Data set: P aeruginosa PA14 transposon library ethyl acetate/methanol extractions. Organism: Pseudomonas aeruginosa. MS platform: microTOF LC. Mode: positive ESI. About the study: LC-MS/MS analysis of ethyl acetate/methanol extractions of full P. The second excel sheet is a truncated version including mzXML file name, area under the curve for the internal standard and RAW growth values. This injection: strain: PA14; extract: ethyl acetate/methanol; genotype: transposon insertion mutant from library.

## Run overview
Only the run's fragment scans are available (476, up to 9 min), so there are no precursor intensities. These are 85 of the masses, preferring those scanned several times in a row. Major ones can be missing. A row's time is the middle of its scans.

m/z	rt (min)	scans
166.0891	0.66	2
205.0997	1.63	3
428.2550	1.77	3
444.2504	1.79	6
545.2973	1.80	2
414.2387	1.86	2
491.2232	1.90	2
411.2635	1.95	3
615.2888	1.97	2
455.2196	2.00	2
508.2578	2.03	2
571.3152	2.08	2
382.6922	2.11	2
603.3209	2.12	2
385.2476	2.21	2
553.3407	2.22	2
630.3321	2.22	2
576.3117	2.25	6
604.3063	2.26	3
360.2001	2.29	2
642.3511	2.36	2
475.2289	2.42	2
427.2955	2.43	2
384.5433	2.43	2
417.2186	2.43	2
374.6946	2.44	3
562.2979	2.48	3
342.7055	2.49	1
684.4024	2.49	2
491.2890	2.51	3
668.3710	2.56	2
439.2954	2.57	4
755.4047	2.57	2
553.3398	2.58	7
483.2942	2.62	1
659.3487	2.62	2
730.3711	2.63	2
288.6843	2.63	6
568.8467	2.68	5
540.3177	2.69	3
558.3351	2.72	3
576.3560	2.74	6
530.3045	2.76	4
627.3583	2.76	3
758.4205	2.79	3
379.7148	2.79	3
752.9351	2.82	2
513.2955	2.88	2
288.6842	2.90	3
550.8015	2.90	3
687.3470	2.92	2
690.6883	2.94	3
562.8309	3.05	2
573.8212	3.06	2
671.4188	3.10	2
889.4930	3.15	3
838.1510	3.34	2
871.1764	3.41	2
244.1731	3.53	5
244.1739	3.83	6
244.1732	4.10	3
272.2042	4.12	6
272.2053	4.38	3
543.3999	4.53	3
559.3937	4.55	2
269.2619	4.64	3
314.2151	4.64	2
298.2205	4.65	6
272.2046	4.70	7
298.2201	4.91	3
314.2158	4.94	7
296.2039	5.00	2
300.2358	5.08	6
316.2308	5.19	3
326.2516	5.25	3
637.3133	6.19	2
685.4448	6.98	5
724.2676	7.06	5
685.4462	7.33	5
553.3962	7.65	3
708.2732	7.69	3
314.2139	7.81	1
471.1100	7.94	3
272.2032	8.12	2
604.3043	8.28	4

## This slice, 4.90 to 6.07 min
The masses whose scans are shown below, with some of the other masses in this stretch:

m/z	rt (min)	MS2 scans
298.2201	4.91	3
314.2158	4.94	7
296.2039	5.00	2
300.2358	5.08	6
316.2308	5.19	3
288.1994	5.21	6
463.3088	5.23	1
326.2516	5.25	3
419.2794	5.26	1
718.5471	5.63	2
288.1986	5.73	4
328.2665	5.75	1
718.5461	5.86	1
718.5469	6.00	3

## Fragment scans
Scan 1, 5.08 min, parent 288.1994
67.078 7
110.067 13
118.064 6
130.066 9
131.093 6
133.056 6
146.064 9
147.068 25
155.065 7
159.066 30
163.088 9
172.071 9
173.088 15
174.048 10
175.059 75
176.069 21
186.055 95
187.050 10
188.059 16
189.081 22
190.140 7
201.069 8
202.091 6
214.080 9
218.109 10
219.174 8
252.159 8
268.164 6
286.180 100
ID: Best ion formula, uncertain: C18H26NO2+. A better scan would help confirm this.

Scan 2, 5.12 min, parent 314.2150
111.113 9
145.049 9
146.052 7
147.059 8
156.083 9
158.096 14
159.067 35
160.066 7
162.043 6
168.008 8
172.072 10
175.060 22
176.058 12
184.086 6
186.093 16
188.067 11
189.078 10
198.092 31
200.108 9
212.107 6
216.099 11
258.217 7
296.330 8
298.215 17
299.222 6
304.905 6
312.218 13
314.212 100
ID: The ion is C20H28NO2+. A better scan would help confirm this.

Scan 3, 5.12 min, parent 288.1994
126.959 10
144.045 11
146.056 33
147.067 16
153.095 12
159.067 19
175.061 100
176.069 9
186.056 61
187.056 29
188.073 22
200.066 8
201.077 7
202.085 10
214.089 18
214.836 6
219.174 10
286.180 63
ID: Probably not a sample metabolite as such: calcium adduct ion, CaC17H30N+.

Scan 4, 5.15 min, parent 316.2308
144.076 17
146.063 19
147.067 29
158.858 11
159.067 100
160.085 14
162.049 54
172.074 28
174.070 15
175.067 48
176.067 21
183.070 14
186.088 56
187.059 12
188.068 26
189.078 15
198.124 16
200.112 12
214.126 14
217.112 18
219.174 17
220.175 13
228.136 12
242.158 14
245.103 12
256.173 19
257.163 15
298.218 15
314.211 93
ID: Best ion formula, uncertain: C20H30NO2+. A better scan would help confirm this.

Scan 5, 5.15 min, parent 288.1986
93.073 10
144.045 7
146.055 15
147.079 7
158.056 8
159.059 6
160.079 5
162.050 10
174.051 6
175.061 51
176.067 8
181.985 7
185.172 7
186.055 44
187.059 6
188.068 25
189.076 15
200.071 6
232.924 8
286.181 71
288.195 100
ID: Probably not a sample metabolite as such: calcium adduct ion, CaC17H30N+.

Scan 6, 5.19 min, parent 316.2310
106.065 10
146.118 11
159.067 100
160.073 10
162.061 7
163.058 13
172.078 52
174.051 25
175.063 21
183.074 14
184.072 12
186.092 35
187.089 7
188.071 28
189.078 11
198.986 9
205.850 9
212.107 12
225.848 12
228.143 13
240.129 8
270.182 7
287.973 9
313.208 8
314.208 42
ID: Best ion formula, uncertain: C20H30NO2+.
Assigned peaks: m/z 106.065 C7H8N+ | m/z 146.118 C7H16NO2+ | m/z 172.078 C11H10NO+ | m/z 186.092 C12H12NO+ | m/z 188.071 C11H10NO2+ | m/z 270.182 C18H24NO+ loss of C2H6O

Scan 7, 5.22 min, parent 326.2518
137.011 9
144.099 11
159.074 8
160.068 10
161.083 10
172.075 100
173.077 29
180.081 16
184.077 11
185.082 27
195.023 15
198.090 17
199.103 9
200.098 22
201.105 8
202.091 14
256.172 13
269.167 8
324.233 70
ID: Best ion formula, uncertain: C22H32NO+. A better scan would help confirm this.
Assigned peaks: m/z 172.075 C11H10NO+ | m/z 184.077 C12H10NO+ | m/z 198.090 C13H12NO+ | m/z 256.172 C17H22NO+ loss of C5H10
Possible structures for C22H31NO [M+H]+ (probability): 3-[(E)-dodec-1-enyl]-2-methyl-1H-quinolin-4-one, CCCCCCCCCCC=Cc1c(C)[nH]c2ccccc2c1=O (9%) | 2-[(E)-tridec-4-enyl]-1H-quinolin-4-one, CCCCCCCCC=CCCCc1cc(=O)c2ccccc2[nH]1 (4%) | 2-[(Z)-dodec-5-enyl]-1-methylquinolin-4-one, CCCCCCC=CCCCCc1cc(=O)c2ccccc2n1C (3%) | 2-[(E)-dodec-1-enyl]-1-methylquinolin-4-one, CCCCCCCCCCC=Cc1cc(=O)c2ccccc2n1C (3%) | none of these (81%)

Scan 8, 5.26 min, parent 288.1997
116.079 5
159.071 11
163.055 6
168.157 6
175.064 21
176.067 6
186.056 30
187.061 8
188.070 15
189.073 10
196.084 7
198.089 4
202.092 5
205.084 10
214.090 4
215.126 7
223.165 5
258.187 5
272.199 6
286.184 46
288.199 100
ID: Best ion formula, uncertain: C18H26NO2+. A better scan would help confirm this.

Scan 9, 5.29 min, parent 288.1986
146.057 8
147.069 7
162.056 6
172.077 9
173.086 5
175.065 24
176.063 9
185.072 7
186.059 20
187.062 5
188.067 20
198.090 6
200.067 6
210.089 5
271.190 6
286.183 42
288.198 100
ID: Probably not a sample metabolite as such: calcium adduct ion, CaC17H30N+.

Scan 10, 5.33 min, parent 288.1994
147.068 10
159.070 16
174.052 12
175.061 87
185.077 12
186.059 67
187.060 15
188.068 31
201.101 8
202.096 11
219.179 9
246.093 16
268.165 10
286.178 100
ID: Probably not a sample metabolite as such: calcium adduct ion, CaC17H30N+.

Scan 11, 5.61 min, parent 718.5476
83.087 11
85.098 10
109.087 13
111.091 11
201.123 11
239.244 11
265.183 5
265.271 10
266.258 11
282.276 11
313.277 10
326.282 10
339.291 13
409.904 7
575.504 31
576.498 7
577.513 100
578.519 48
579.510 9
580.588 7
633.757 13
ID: Best ion formula, uncertain: C39H77NO8P+. A better scan would help confirm this.
Assigned peaks: m/z 339.291 C21H39O3+ | m/z 575.504 C37H67O4+ | m/z 576.498 C36H66NO4+ | m/z 579.510 C33H72O5P+

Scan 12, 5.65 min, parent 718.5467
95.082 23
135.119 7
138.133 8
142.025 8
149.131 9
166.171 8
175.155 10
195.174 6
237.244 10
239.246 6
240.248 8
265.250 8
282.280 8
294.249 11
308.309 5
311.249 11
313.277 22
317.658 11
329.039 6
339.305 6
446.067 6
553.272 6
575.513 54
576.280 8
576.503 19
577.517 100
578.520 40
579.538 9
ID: Best ion formula, uncertain: C39H77NO8P+. A better scan would help confirm this.
Assigned peaks: m/z 142.025 C2H9NO4P+ | m/z 149.131 C11H17+ | m/z 195.174 C13H23O+ | m/z 265.250 C18H33O+ | m/z 282.280 C18H36NO+ | m/z 339.305 C25H39+ | m/z 575.513 C34H72O4P+ | m/z 577.517 C37H69O4+ | m/z 579.538 C37H71O4+

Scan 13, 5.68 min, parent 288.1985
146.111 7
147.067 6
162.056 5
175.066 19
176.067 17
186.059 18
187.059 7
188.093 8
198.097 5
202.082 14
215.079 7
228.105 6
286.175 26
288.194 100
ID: Best ion formula, uncertain: C18H26NO2+. A better scan would help confirm this.

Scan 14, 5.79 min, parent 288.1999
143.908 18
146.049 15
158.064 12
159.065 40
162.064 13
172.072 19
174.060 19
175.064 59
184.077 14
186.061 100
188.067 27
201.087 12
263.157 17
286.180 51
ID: Best ion formula, uncertain: C18H26NO2+. A better scan would help confirm this.

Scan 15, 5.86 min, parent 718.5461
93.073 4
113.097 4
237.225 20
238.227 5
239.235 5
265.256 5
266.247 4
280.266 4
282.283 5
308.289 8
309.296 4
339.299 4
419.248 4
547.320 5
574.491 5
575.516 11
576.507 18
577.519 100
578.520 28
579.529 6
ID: Best ion formula, uncertain: C39H77NO8P+.
Assigned peaks: m/z 113.097 C7H13O+ | m/z 239.235 C16H31O+ | m/z 266.247 C17H32NO+ | m/z 280.266 C18H34NO+ | m/z 574.491 C33H69NO4P+ | m/z 575.516 C34H72O4P+ | m/z 576.507 C33H71NO4P+ | m/z 577.519 C37H69O4+

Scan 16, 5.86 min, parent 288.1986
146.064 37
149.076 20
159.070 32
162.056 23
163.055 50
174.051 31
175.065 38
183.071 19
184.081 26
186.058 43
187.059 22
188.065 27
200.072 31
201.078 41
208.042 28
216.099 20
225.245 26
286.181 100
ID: Best ion formula, uncertain: C18H26NO2+. A better scan would help confirm this.

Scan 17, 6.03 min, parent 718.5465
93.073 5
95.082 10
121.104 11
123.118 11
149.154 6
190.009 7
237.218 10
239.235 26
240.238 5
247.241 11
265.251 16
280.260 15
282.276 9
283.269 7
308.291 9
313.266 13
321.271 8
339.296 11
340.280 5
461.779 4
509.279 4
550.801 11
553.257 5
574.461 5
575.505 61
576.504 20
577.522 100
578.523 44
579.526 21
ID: Likely the lipid PE 34:1 (C39H76NO8P, [M+H]+).
Assigned peaks: m/z 123.118 C9H15+ | m/z 239.235 C16H31O+ | m/z 247.241 C18H31+ | m/z 265.251 C18H33O+ | m/z 280.260 C18H34NO+ | m/z 282.276 C18H36NO+ | m/z 575.505 C37H67O4+ | m/z 577.522 C37H69O4+

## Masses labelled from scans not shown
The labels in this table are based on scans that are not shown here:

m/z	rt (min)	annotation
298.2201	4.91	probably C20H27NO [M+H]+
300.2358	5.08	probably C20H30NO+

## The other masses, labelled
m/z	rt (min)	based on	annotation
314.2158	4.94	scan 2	probably C20H28NO2+
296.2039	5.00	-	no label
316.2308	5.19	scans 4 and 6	tentatively C20H30NO2+
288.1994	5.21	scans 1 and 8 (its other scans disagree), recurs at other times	tentatively C18H26NO2+ (perhaps background, or a peak's tail)
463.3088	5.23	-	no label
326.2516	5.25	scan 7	tentatively C22H32NO+
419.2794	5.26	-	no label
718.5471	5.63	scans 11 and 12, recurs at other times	tentatively C39H77NO8P+ (perhaps background, or a peak's tail)
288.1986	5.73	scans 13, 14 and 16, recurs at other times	tentatively C18H26NO2+ (perhaps background, or a peak's tail)
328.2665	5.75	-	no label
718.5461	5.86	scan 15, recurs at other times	tentatively C39H77NO8P+ (perhaps background, or a peak's tail)
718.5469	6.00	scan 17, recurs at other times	likely PE 34:1, C39H76NO8P [M+H]+ (perhaps background, or a peak's tail)